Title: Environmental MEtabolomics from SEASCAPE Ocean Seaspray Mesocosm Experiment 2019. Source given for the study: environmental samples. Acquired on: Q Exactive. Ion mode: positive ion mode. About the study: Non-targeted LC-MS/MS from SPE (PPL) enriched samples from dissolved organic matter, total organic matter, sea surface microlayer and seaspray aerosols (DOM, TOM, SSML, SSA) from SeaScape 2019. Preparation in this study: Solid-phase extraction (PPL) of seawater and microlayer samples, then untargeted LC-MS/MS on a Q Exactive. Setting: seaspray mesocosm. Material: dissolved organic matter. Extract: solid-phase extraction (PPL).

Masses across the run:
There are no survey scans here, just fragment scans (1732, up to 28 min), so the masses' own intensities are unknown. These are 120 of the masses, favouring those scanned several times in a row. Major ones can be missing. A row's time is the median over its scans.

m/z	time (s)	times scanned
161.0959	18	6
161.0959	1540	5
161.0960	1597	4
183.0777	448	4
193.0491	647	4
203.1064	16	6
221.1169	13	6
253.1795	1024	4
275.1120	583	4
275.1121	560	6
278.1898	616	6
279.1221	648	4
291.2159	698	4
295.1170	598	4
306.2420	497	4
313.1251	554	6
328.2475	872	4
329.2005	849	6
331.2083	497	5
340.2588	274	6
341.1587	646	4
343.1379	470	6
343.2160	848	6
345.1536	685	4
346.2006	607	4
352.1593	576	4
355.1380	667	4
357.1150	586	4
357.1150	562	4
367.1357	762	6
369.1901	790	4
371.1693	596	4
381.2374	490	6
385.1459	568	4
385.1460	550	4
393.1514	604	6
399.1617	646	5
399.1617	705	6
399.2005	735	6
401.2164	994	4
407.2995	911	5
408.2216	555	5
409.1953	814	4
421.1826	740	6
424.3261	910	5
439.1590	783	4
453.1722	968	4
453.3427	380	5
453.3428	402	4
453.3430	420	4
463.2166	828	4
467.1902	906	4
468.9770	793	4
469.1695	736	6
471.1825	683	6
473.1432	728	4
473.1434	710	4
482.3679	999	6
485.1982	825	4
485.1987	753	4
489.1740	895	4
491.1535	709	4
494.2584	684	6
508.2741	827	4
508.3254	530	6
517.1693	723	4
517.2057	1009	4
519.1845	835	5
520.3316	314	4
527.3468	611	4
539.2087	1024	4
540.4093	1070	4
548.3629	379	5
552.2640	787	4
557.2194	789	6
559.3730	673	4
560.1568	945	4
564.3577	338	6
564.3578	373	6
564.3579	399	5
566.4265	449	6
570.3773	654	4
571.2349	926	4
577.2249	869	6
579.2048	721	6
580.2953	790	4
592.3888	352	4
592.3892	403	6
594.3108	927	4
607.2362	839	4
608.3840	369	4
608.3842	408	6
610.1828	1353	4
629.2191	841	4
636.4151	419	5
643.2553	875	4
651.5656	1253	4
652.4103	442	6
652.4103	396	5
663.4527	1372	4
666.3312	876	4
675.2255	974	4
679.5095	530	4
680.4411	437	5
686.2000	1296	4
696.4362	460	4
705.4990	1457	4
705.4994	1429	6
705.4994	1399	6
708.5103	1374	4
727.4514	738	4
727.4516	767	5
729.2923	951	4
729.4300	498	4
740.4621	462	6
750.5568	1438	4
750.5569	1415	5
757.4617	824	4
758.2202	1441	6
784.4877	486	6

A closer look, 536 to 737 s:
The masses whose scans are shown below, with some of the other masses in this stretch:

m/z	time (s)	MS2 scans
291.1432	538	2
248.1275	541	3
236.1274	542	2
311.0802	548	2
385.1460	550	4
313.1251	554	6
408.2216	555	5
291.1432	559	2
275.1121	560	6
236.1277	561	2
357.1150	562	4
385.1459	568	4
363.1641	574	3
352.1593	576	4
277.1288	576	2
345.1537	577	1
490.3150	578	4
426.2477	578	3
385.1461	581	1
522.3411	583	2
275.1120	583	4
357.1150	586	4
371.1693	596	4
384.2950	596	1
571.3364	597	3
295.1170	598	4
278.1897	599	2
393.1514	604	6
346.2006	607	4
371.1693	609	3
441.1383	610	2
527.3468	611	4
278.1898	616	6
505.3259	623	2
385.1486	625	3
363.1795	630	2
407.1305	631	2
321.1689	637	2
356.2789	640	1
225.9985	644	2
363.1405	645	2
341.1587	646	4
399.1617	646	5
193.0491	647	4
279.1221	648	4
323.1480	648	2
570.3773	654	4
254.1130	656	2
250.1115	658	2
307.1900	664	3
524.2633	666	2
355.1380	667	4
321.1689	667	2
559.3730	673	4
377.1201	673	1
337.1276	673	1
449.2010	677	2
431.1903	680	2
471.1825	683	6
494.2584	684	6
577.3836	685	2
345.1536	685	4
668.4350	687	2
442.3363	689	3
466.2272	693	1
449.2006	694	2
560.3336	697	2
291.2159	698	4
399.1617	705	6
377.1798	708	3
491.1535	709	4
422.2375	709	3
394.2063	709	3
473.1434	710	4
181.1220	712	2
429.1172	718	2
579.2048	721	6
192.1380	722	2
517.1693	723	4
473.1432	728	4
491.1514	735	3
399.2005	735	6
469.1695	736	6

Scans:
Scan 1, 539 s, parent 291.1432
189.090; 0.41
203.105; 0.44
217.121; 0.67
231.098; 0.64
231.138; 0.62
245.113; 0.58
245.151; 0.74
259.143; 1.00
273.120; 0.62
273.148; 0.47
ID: Composition C13H23O7+; not identified further. This ion alone may not settle the call.

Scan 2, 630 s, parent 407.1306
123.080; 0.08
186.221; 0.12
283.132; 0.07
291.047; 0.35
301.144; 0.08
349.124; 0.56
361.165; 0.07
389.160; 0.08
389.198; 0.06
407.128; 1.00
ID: Best ion formula, uncertain: C18H24NaO9+. A better scan would help confirm this. (p = 0.72).
Peak formulas, by exact mass:
- 407.128 precursor
- 349.124 C16H22NaO7+ (loss of C2H2O2)
- 291.047 C12H12NaO7+
- 123.080 C8H11O+

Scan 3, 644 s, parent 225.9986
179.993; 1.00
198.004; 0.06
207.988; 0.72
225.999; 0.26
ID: [M+H]+ of C9H7NO2S2, probably 2-(1,3-benzothiazol-2-ylsulfanyl)acetic acid, O=C(O)CSc1nc2ccccc2s1. (p = 0.79). Class: Benzothiazoles.
Peak formulas, by exact mass:
- 225.999 precursor
- 207.988 C9H6NOS2+ (loss of H2O)
- 198.004 C8H8NOS2+ (loss of CO)
- 179.993 C8H6NS2+ (loss of CH2O2)
Possible structures for C9H7NO2S2 [M+H]+ (probability):
- 2-(1,3-benzothiazol-2-ylsulfanyl)acetic acid, O=C(O)CSc1nc2ccccc2s1, p=79%
- not listed, p=21%

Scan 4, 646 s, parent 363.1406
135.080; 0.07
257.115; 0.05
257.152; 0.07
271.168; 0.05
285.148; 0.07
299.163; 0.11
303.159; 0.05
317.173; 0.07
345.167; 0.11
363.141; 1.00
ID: Likely formula C17H24O7 ([M+Na]+, ion C17H24NaO7+). (p = 0.89). Class: Benzene and substituted derivatives. This ion alone may not settle the call.
Peak formulas, by exact mass:
- 363.141 precursor
- 135.080 C9H11O+

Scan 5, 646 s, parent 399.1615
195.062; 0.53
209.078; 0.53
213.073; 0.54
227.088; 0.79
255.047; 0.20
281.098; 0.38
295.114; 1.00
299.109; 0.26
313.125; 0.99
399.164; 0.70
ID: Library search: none. Candidate ion formulas, none certain: C17H28NaO9+, score 0.27.

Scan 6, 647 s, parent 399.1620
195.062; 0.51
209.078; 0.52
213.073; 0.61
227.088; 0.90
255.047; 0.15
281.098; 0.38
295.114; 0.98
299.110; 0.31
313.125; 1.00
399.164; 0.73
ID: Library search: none. Candidate ion formulas, none certain: C17H28NaO9+, score 0.36.

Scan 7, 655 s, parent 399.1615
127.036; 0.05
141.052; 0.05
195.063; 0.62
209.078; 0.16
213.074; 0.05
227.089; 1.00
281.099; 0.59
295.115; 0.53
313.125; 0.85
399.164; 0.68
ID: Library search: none. Candidate ion formulas, none certain: C17H28NaO9+, score 0.43.

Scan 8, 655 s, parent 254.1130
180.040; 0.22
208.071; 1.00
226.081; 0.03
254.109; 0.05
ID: Likely formula C11H15N3O4 ([M+H]+, ion C11H16N3O4+). (p = 0.75).
Peak formulas, by exact mass:
- 208.071 C9H10N3O3+ (loss of C2H6O)
- 180.040 C7H6N3O3+ (loss of C4H10O)
Possible structures for C11H15N3O4 [M+H]+ (probability):
- diethyl 2-[(1H-pyrazol-5-ylamino)methylidene]propanedioate, CCOC(=O)C(=CNc1ccn[nH]1)C(=O)OCC, p=6%
- diethyl 2,6-diaminopyridine-3,5-dicarboxylate, CCOC(=O)c1cc(C(=O)OCC)c(N)nc1N, p=5%
- not listed, p=89%

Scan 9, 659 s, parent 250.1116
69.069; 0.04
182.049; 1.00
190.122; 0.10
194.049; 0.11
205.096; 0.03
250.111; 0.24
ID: [M+H]+ of C11H15N5S, probably N-(3-methylbut-2-enyl)-2-methylsulfanyl-7H-purin-6-amine, CSc1nc(NCC=C(C)C)c2[nH]cnc2n1. (p = 0.76). Class: Imidazopyrimidines.
Peak formulas, by exact mass:
- 250.111 precursor
- 194.049 C7H8N5S+ from *CNc1nc(SC)nc2nc[nH]c12
- 182.049 C6H8N5S+ from *Nc1nc(SC)nc2nc[nH]c12
- 69.069 C5H9+ from *CC=C(C)C
Possible structures for C11H15N5S [M+H]+ (probability):
- N-(3-methylbut-2-enyl)-2-methylsulfanyl-7H-purin-6-amine, CSc1nc(NCC=C(C)C)c2[nH]cnc2n1, p=76%
- not listed, p=24%

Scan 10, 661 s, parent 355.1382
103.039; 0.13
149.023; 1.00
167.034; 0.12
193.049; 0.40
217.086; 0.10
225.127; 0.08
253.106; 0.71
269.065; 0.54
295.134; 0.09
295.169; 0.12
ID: Likely formula C17H22O8 ([M+H]+, ion C17H23O8+). (p = 0.84). Class: Benzene and substituted derivatives.
Peak formulas, by exact mass:
- 269.065 C12H13O7+ (loss of C5H10O)
- 253.106 C13H17O5+
- 225.127 C16H17O+
- 193.049 C10H9O4+
- 167.034 C8H7O4+
- 149.023 C8H5O3+
- 103.039 C4H7O3+

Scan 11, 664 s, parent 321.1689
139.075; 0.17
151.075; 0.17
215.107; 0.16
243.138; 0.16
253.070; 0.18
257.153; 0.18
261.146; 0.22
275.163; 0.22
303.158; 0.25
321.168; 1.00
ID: Likely formula C18H24O5 ([M+H]+, ion C18H25O5+). (p = 0.84).
Peak formulas, by exact mass:
- 321.168 precursor
- 303.158 C18H23O4+ (loss of H2O)
- 275.163 C17H23O3+ (loss of CH2O2)
- 257.153 C17H21O2+ (loss of CH2O2 + H2O)
- 243.138 C16H19O2+ (loss of C2H6O3)
- 215.107 C14H15O2+
- 151.075 C9H11O2+
- 139.075 C8H11O2+

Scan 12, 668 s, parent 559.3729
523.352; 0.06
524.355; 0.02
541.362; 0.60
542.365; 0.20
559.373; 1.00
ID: Best ion formula, uncertain: C32H51N2O6+. (p = 0.57).
Peak formulas, by exact mass:
- 559.373 precursor
- 541.362 C32H49N2O5+ (loss of H2O)
- 523.352 C32H47N2O4+ (loss of 2 H2O)
Possible structures for C32H50N2O6 [M+H]+ (probability):
- CC1CC(C)CC(C)C(O)C(C#N)=CC=CCC(C2CCCC2C(=O)N2CCOCC2)OC(=O)CC(O)C(C)C1, p=12%
- CC1(C)CC(C(CC(=O)O)NC(=O)CON=C2C=C3CCC4C(CCC5(C)C4CCC5(C)O)C3(C)CC2)CCO1, p=4%
- not listed, p=84%

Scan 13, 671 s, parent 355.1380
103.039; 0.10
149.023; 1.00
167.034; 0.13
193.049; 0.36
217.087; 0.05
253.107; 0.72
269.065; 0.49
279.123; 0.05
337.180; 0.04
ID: Likely formula C17H22O8 ([M+H]+, ion C17H23O8+). (p = 0.89). Class: Benzene and substituted derivatives.
Peak formulas, by exact mass:
- 279.123 C15H19O5+ (loss of C2H4O3)
- 269.065 C12H13O7+ (loss of C5H10O)
- 253.107 C13H17O5+
- 193.049 C10H9O4+
- 167.034 C8H7O4+
- 149.023 C8H5O3+
- 103.039 C4H7O3+

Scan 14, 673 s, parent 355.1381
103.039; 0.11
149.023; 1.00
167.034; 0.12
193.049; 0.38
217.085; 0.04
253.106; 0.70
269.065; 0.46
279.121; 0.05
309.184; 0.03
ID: Likely formula C17H22O8 ([M+H]+, ion C17H23O8+). (p = 0.89). Class: Benzene and substituted derivatives.
Peak formulas, by exact mass:
- 269.065 C12H13O7+ (loss of C5H10O)
- 253.106 C13H17O5+
- 217.085 C13H13O3+
- 193.049 C10H9O4+
- 167.034 C8H7O4+
- 149.023 C8H5O3+
- 103.039 C4H7O3+

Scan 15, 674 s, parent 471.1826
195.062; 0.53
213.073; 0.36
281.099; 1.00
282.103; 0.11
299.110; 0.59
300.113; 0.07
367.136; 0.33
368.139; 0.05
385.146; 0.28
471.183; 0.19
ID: [M+Na]+ of C20H32O11, probably CC(O)CC(=O)OC(C)CC(=O)OC(C)CC(=O)OC(C)CC(=O)OC(C)CC(=O)O. (p = 0.78). Class: Carboxylic acids and derivatives.
Peak formulas, by exact mass:
- 471.183 precursor
- 385.146 C16H26NaO9+ (loss of C4H6O2)
- 367.136 C16H24NaO8+
- 299.110 C12H20NaO7+
- 281.099 C12H18NaO6+
- 213.073 C8H14NaO5+
- 195.062 C8H12NaO4+
Possible structures for C20H32O11 [M+Na]+ (probability):
- CC(O)CC(=O)OC(C)CC(=O)OC(C)CC(=O)OC(C)CC(=O)OC(C)CC(=O)O, p=78%
- not listed, p=22%

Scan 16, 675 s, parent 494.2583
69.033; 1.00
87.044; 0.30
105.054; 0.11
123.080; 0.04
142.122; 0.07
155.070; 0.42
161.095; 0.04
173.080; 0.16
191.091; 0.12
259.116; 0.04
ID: Likely formula C22H36O11 ([M+NH4]+, ion C22H40NO11+). (p = 0.96). Class: Carboxylic acids and derivatives.
Peak formulas, by exact mass:
- 259.116 C12H19O6+
- 191.091 C8H15O5+
- 173.080 C8H13O4+
- 161.095 C11H13O+
- 155.070 C8H11O3+
- 123.080 C8H11O+
- 105.054 C4H9O3+
- 87.044 C4H7O2+
- 69.033 C4H5O+
Possible structures for C22H36O11 [M+NH4]+ (probability):
- CCOC(=O)CC(C)OC(=O)CC(C)OC(=O)CC(C)OC(=O)CC(C)OC(=O)CC(C)O (in silico), p=19%
- not listed, p=81%

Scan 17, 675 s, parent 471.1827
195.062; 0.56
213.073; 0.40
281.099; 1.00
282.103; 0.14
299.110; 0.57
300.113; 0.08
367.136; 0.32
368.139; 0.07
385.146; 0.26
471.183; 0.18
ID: [M+Na]+ of C20H32O11, probably CC(O)CC(=O)OC(C)CC(=O)OC(C)CC(=O)OC(C)CC(=O)OC(C)CC(=O)O. (p = 0.78). Class: Carboxylic acids and derivatives.
Peak formulas, by exact mass:
- 471.183 precursor
- 385.146 C16H26NaO9+ (loss of C4H6O2)
- 367.136 C16H24NaO8+
- 299.110 C12H20NaO7+
- 281.099 C12H18NaO6+
- 213.073 C8H14NaO5+
- 195.062 C8H12NaO4+
Possible structures for C20H32O11 [M+Na]+ (probability):
- CC(O)CC(=O)OC(C)CC(=O)OC(C)CC(=O)OC(C)CC(=O)OC(C)CC(=O)O, p=78%
- not listed, p=22%

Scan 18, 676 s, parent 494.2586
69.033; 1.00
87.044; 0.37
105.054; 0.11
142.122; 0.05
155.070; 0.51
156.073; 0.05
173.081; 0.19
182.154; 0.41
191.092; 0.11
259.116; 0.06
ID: Composition C22H40NO11+; not identified further. (p = 0.99). Class: Carboxylic acids and derivatives.
Peak formulas, by exact mass:
- 259.116 C12H19O6+
- 191.092 C8H15O5+
- 182.154 C11H20NO+
- 173.081 C8H13O4+
- 155.070 C8H11O3+
- 105.054 C4H9O3+
- 87.044 C4H7O2+
- 69.033 C4H5O+

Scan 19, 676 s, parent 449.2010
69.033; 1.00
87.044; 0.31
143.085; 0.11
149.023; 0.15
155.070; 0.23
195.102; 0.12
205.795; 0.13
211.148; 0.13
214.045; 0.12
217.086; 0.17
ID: [M+H]+ of C20H32O11, probably CC(O)CC(=O)OC(C)CC(=O)OC(C)CC(=O)OC(C)CC(=O)OC(C)CC(=O)O. (p = 0.72). Class: Carboxylic acids and derivatives. A better scan would help confirm this.
Peak formulas, by exact mass:
- 211.148 C16H19+
- 155.070 C8H11O3+
- 149.023 C8H5O3+
- 143.085 C11H11+
- 87.044 C4H7O2+
- 69.033 C4H5O+
Possible structures for C20H32O11 [M+H]+ (probability):
- CC(O)CC(=O)OC(C)CC(=O)OC(C)CC(=O)OC(C)CC(=O)OC(C)CC(=O)O, p=72%
- not listed, p=28%

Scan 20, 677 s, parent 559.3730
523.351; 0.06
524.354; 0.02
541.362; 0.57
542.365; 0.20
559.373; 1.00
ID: Best ion formula, uncertain: C32H51N2O6+. (p = 0.57).
Peak formulas, by exact mass:
- 559.373 precursor
- 541.362 C32H49N2O5+ (loss of H2O)
- 523.351 C32H47N2O4+ (loss of 2 H2O)
Possible structures for C32H50N2O6 [M+H]+ (probability):
- CC1CC(C)CC(C)C(O)C(C#N)=CC=CCC(C2CCCC2C(=O)N2CCOCC2)OC(=O)CC(O)C(C)C1, p=12%
- CC1(C)CC(C(CC(=O)O)NC(=O)CON=C2C=C3CCC4C(CCC5(C)C4CCC5(C)O)C3(C)CC2)CCO1, p=4%
- not listed, p=84%

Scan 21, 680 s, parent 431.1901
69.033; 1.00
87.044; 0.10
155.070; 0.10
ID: Composition C20H31O10+; not identified further. (p = 0.96). Class: Carboxylic acids and derivatives.
Peak formulas, by exact mass:
- 155.070 C8H11O3+
- 87.044 C4H7O2+
- 69.033 C4H5O+

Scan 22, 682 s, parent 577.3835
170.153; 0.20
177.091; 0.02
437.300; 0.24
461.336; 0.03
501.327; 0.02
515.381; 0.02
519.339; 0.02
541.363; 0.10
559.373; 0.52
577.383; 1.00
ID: Best ion formula, uncertain: C32H53N2O7+. (p = 0.66).
Peak formulas, by exact mass:
- 577.383 precursor
- 559.373 C32H51N2O6+ (loss of H2O)
- 541.363 C32H49N2O5+ (loss of 2 H2O)
- 461.336 C27H45N2O4+
- 437.300 C24H41N2O5+
- 170.153 C10H20NO+

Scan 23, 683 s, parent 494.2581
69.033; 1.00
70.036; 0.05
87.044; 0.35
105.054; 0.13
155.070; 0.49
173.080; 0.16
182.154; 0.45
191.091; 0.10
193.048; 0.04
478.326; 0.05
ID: Composition C22H40NO11+; not identified further. (p = 0.99). Class: Carboxylic acids and derivatives.
Peak formulas, by exact mass:
- 191.091 C8H15O5+
- 182.154 C11H20NO+
- 173.080 C8H13O4+
- 155.070 C8H11O3+
- 105.054 C4H9O3+
- 87.044 C4H7O2+
- 69.033 C4H5O+

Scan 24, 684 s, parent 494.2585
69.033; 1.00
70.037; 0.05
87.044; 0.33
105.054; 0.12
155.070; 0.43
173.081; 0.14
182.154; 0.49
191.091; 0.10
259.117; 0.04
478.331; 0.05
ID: Composition C22H40NO11+; not identified further. (p = 0.99). Class: Carboxylic acids and derivatives.
Peak formulas, by exact mass:
- 259.117 C12H19O6+
- 191.091 C8H15O5+
- 182.154 C11H20NO+
- 173.081 C8H13O4+
- 155.070 C8H11O3+
- 105.054 C4H9O3+
- 87.044 C4H7O2+
- 69.033 C4H5O+

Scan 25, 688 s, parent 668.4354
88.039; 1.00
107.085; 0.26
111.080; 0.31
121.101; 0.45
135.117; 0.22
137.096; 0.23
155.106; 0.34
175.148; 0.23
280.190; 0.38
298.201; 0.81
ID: Best ion formula, uncertain: C36H62NO10+. (p = 0.85).
Peak formulas, by exact mass:
- 298.201 C16H28NO4+
- 280.190 C16H26NO3+
- 175.148 C13H19+
- 155.106 C9H15O2+
- 137.096 C9H13O+
- 135.117 C10H15+
- 121.101 C9H13+
- 111.080 C7H11O+
- 107.085 C8H11+
- 88.039 C3H6NO2+

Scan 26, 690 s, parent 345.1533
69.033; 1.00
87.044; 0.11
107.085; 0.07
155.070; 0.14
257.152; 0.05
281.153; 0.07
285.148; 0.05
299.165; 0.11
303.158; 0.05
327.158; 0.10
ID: Best ion formula, uncertain: C16H25O8+. This spectrum alone may not be enough to confirm it. (p = 0.62).
Peak formulas, by exact mass:
- 155.070 C8H11O3+
- 107.085 C8H11+
- 87.044 C4H7O2+
- 69.033 C4H5O+

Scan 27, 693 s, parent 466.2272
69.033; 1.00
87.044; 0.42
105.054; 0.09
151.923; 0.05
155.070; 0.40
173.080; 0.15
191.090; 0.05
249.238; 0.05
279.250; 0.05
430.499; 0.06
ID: [M+NH4]+ of C20H32O11; best candidate, uncertain: CC(O)CC(=O)OC(C)CC(=O)OC(C)CC(=O)OC(C)CC(=O)OC(C)CC(=O)O. (p = 0.65). Class: Carboxylic acids and derivatives.
Peak formulas, by exact mass:
- 191.090 C8H15O5+
- 173.080 C8H13O4+
- 155.070 C8H11O3+
- 105.054 C4H9O3+
- 87.044 C4H7O2+
- 69.033 C4H5O+
Possible structures for C20H32O11 [M+NH4]+ (probability):
- CC(O)CC(=O)OC(C)CC(=O)OC(C)CC(=O)OC(C)CC(=O)OC(C)CC(=O)O, p=65%
- not listed, p=35%

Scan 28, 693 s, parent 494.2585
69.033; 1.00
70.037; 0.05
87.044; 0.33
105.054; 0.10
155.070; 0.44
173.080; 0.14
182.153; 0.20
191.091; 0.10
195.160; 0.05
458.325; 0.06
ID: Composition C22H40NO11+; not identified further. (p = 0.99). Class: Carboxylic acids and derivatives.
Peak formulas, by exact mass:
- 191.091 C8H15O5+
- 182.153 C11H20NO+
- 173.080 C8H13O4+
- 155.070 C8H11O3+
- 105.054 C4H9O3+
- 87.044 C4H7O2+
- 69.033 C4H5O+

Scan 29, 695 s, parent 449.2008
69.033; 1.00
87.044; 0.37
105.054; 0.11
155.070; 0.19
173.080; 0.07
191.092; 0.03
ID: Elutes with scan 27, and the two masses fit one molecule, C20H32O11, as [M+NH4]+ there and [M+H]+ here. That would make the ion C20H33O11+.
Peak formulas, by exact mass:
- 173.080 C8H13O4+
- 155.070 C8H11O3+
- 105.054 C4H9O3+
- 87.044 C4H7O2+
- 69.033 C4H5O+

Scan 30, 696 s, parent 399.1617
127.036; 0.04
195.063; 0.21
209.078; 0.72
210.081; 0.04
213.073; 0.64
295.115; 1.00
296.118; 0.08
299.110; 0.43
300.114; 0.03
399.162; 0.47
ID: Likely formula C17H28O9 ([M+Na]+, ion C17H28NaO9+). (p = 0.99). Class: Carboxylic acids and derivatives.
Peak formulas, by exact mass:
- 399.162 precursor
- 299.110 C12H20NaO7+
- 295.115 C13H20NaO6+
- 213.073 C8H14NaO5+
- 209.078 C9H14NaO4+
- 195.063 C8H12NaO4+
- 127.036 C4H8NaO3+
Possible structures for C17H28O9 [M+Na]+ (probability):
- COC(=O)CC(C)OC(=O)CC(C)OC(=O)CC(C)OC(=O)CC(C)O (in silico), p=20%
- not listed, p=80%

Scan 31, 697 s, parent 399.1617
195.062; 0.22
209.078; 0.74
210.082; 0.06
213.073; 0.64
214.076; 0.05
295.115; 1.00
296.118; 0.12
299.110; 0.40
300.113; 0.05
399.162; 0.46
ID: Likely formula C17H28O9 ([M+Na]+, ion C17H28NaO9+). (p = 0.99). Class: Carboxylic acids and derivatives.
Peak formulas, by exact mass:
- 399.162 precursor
- 299.110 C12H20NaO7+
- 295.115 C13H20NaO6+
- 213.073 C8H14NaO5+
- 209.078 C9H14NaO4+
- 195.062 C8H12NaO4+
Possible structures for C17H28O9 [M+Na]+ (probability):
- COC(=O)CC(C)OC(=O)CC(C)OC(=O)CC(C)OC(=O)CC(C)O (in silico), p=20%
- not listed, p=80%

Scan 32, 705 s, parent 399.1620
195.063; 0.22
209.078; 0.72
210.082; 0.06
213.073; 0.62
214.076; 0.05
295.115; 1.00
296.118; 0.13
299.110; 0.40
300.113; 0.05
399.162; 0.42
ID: Likely formula C17H28O9 ([M+Na]+, ion C17H28NaO9+). (p = 0.99). Class: Carboxylic acids and derivatives.
Peak formulas, by exact mass:
- 399.162 precursor
- 299.110 C12H20NaO7+
- 295.115 C13H20NaO6+
- 213.073 C8H14NaO5+
- 209.078 C9H14NaO4+
- 195.063 C8H12NaO4+
Possible structures for C17H28O9 [M+Na]+ (probability):
- COC(=O)CC(C)OC(=O)CC(C)OC(=O)CC(C)OC(=O)CC(C)O (in silico), p=20%
- not listed, p=80%

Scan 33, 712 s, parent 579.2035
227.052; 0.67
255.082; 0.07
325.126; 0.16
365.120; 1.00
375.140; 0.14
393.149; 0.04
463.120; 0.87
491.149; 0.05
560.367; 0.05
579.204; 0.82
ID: Likely formula C26H36O13 ([M+Na]+, ion C26H36NaO13+). (p = 0.96).
Peak formulas, by exact mass:
- 579.204 precursor
- 463.120 C20H24NaO11+
- 375.140 C18H24NaO7+
- 365.120 C16H22NaO8+
- 325.126 C16H21O7+
- 227.052 C8H12NaO6+

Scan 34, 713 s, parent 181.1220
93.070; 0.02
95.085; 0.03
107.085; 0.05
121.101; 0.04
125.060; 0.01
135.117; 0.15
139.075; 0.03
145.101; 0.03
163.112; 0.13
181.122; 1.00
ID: Putatively Dihydroactinidiolide (C11H16O2, [M+H]+): CC1(C)CCCC2(C)OC(=O)C=C12. Compound class: Organoheterocyclic compounds > Benzofurans.
Peak formulas, by exact mass:
- 181.122 precursor
- 163.112 C11H15O+ (loss of H2O)
- 145.101 C11H13+ (loss of 2 H2O)
- 139.075 C8H11O2+ (loss of C3H6)
- 135.117 C10H15+ (loss of CH2O2)
- 125.060 C7H9O2+ (loss of C4H8)
- 121.101 C9H13+ (loss of C2H4O2)
- 107.085 C8H11+ (loss of C3H6O2)
- 95.085 C7H11+ (loss of C4H6O2)
- 93.070 C7H9+ (loss of C4H8O2)

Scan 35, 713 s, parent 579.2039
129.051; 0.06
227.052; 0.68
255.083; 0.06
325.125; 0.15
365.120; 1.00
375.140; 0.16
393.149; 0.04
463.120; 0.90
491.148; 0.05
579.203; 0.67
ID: Likely formula C26H36O13 ([M+Na]+, ion C26H36NaO13+). (p = 0.96).
Peak formulas, by exact mass:
- 579.203 precursor
- 463.120 C20H24NaO11+
- 375.140 C18H24NaO7+
- 365.120 C16H22NaO8+
- 325.125 C14H22NaO7+
- 255.083 C10H16NaO6+
- 227.052 C8H12NaO6+
- 129.051 C4H10NaO3+

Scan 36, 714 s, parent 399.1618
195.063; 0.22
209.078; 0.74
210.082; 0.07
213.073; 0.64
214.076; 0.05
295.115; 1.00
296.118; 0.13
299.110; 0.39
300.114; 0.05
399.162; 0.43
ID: Likely formula C17H28O9 ([M+Na]+, ion C17H28NaO9+). (p = 0.99). Class: Carboxylic acids and derivatives.
Peak formulas, by exact mass:
- 399.162 precursor
- 299.110 C12H20NaO7+
- 295.115 C13H20NaO6+
- 213.073 C8H14NaO5+
- 209.078 C9H14NaO4+
- 195.063 C8H12NaO4+
Possible structures for C17H28O9 [M+Na]+ (probability):
- COC(=O)CC(C)OC(=O)CC(C)OC(=O)CC(C)OC(=O)CC(C)O (in silico), p=20%
- not listed, p=80%

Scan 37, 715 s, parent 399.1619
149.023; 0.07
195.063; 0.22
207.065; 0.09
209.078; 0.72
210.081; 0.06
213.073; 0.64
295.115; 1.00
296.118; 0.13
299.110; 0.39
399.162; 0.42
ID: Likely formula C17H28O9 ([M+Na]+, ion C17H28NaO9+). (p = 0.98). Class: Carboxylic acids and derivatives.
Peak formulas, by exact mass:
- 399.162 precursor
- 299.110 C12H20NaO7+
- 295.115 C13H20NaO6+
- 213.073 C8H14NaO5+
- 209.078 C9H14NaO4+
- 207.065 C11H11O4+
- 195.063 C8H12NaO4+
- 149.023 C8H5O3+
Possible structures for C17H28O9 [M+Na]+ (probability):
- COC(=O)CC(C)OC(=O)CC(C)OC(=O)CC(C)OC(=O)CC(C)O (in silico), p=20%
- not listed, p=80%

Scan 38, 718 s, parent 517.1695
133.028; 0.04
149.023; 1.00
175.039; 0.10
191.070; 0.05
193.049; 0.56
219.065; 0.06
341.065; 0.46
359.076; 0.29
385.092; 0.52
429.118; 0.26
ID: Composition C26H29O11+; not identified further. (p = 0.95). Class: Carboxylic acids and derivatives.
Peak formulas, by exact mass:
- 429.118 C22H21O9+ (loss of C4H8O2)
- 385.092 C20H17O8+
- 359.076 C18H15O8+
- 341.065 C18H13O7+
- 219.065 C12H11O4+
- 193.049 C10H9O4+
- 191.070 C11H11O3+
- 175.039 C10H7O3+
- 149.023 C8H5O3+
- 133.028 C8H5O2+

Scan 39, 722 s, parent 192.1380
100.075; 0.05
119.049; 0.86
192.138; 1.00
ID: Composition C12H18NO+; not identified further. (p = 1.00). Class: Benzene and substituted derivatives.
Peak formulas, by exact mass:
- 192.138 precursor
- 119.049 C8H7O+ (loss of C4H11N)
- 100.075 C5H10NO+ (loss of C7H8)

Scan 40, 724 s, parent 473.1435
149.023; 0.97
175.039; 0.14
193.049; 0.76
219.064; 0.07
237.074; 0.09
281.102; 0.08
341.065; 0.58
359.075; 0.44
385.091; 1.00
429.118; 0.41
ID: Composition C24H25O10+; not identified further. (p = 0.96). Class: Carboxylic acids and derivatives.
Peak formulas, by exact mass:
- 429.118 C22H21O9+ (loss of C2H4O)
- 385.091 C20H17O8+ (loss of C4H8O2)
- 359.075 C18H15O8+
- 341.065 C18H13O7+
- 281.102 C14H17O6+
- 237.074 C12H13O5+
- 219.064 C12H11O4+
- 193.049 C10H9O4+
- 175.039 C10H7O3+
- 149.023 C8H5O3+

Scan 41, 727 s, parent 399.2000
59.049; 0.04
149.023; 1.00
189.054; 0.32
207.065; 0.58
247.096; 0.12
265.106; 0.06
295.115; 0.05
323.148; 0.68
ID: Likely formula C20H30O8 ([M+H]+, ion C20H31O8+). (p = 0.91). Class: Benzene and substituted derivatives.
Peak formulas, by exact mass:
- 323.148 C17H23O6+ (loss of C3H8O2)
- 265.106 C14H17O5+
- 207.065 C11H11O4+
- 189.054 C11H9O3+
- 149.023 C8H5O3+
- 59.049 C3H7O+
Possible structures for C20H30O8 [M+H]+ (probability):
- bis[2-(2-hydroxypropoxy)propyl] benzene-1,4-dicarboxylate, CC(O)COC(C)COC(=O)c1ccc(C(=O)OCC(C)OCC(C)O)cc1, p=21%
- CC(O)COCC(C)OC(=O)c1ccc(C(=O)OC(C)COCC(C)O)cc1, p=8%
- bis[3-(3-hydroxypropoxy)propyl] benzene-1,4-dicarboxylate, O=C(OCCCOCCCO)c1ccc(C(=O)OCCCOCCCO)cc1, p=6%
- bis[3-(3-hydroxypropoxy)propyl] benzene-1,3-dicarboxylate, O=C(OCCCOCCCO)c1cccc(C(=O)OCCCOCCCO)c1, p=5%
- not listed, p=60%

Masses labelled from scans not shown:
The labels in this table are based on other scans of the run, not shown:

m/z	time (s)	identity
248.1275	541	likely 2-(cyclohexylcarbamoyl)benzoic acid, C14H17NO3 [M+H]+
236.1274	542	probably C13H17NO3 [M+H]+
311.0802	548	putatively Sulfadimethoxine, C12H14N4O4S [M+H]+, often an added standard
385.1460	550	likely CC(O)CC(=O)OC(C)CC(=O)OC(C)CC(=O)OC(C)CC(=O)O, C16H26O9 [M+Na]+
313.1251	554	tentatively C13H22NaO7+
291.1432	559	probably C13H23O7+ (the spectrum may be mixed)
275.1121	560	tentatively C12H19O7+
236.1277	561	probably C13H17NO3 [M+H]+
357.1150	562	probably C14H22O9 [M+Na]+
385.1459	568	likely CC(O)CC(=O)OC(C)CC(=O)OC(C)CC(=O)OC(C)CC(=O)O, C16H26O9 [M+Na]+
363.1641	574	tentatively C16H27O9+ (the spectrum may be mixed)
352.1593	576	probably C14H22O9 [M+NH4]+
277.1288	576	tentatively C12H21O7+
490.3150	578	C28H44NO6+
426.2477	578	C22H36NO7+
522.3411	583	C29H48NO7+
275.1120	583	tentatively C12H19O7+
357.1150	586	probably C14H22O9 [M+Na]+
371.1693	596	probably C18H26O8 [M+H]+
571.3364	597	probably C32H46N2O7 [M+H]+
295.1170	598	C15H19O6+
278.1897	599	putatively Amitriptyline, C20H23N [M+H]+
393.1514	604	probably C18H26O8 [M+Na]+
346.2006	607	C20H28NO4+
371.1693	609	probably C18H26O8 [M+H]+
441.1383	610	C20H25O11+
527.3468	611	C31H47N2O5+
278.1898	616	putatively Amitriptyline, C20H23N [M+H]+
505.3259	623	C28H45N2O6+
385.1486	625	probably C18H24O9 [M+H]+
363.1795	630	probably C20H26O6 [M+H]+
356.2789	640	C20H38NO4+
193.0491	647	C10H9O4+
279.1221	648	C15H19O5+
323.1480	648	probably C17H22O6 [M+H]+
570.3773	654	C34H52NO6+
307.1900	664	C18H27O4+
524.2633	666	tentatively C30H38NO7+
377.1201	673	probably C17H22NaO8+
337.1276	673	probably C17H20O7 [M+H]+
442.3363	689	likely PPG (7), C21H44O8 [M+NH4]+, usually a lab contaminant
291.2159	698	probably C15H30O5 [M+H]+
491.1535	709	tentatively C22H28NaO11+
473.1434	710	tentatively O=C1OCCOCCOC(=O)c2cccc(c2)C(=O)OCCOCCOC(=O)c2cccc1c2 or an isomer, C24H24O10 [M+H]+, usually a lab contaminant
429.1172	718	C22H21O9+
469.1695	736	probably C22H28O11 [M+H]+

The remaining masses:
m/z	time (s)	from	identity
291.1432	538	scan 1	probably C13H23O7+
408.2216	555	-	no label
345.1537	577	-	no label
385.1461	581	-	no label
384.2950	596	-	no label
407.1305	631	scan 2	tentatively C18H24NaO9+
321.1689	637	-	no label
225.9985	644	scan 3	likely 2-(1,3-benzothiazol-2-ylsulfanyl)acetic acid, C9H7NO2S2 [M+H]+, usually a lab contaminant
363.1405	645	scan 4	probably C17H24O7 [M+Na]+
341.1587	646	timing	probably [M+H]+ of the molecule that gives 363.1405 (C17H24O7)
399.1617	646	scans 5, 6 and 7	no label
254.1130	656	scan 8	probably C11H15N3O4 [M+H]+
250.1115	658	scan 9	likely N-(3-methylbut-2-enyl)-2-methylsulfanyl-7H-purin-6-amine, C11H15N5S [M+H]+
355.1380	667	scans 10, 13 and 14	probably C17H22O8 [M+H]+
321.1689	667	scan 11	probably C18H24O5 [M+H]+
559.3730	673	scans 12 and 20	tentatively C32H51N2O6+
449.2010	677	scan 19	likely CC(O)CC(=O)OC(C)CC(=O)OC(C)CC(=O)OC(C)CC(=O)OC(C)CC(=O)O, C20H32O11 [M+H]+
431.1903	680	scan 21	C20H31O10+
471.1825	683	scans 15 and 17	likely CC(O)CC(=O)OC(C)CC(=O)OC(C)CC(=O)OC(C)CC(=O)OC(C)CC(=O)O, C20H32O11 [M+Na]+
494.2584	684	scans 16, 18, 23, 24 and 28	probably C22H36O11 [M+NH4]+
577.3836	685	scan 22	tentatively C32H53N2O7+
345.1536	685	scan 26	tentatively C16H25O8+
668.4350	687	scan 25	tentatively C36H62NO10+
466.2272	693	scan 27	tentatively CC(O)CC(=O)OC(C)CC(=O)OC(C)CC(=O)OC(C)CC(=O)OC(C)CC(=O)O, C20H32O11 [M+NH4]+
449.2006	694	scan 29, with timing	probably [M+H]+ of the molecule that gives 466.2272 (C20H32O11)
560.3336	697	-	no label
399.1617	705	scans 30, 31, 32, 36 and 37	probably C17H28O9 [M+Na]+
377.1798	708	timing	probably [M+H]+ of the molecule that gives 399.1617 (C17H28O9)
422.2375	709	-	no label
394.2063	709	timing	probably [M+NH4]+ of the molecule that gives 399.1617 (C17H28O9)
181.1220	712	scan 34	putatively Dihydroactinidiolide, C11H16O2 [M+H]+
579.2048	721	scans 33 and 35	probably C26H36O13 [M+Na]+
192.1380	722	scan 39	C12H18NO+
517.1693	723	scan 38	C26H29O11+
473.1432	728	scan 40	C24H25O10+
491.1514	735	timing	probably [M+Na]+ of the molecule that gives 469.1695 (C22H28O11)
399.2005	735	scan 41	probably C20H30O8 [M+H]+

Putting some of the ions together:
- At 645 s, 2 masses probably come from one molecule, C17H24O7: 363.1405 [M+Na]+ and 341.1587 [M+H]+.
- At 693 s, 2 masses probably come from one molecule, tentatively CC(O)CC(=O)OC(C)CC(=O)OC(C)CC(=O)OC(C)CC(=O)OC(C)CC(=O)O (C20H32O11): 466.2272 [M+NH4]+ and 449.2006 [M+H]+.
- At 705 s, 3 masses probably come from one molecule, C17H28O9: 399.1617 [M+Na]+, 377.1798 [M+H]+ and 394.2063 [M+NH4]+.
- At 736 s, 2 masses probably come from one molecule, C22H28O11: 469.1695 [M+H]+ and 491.1514 [M+Na]+.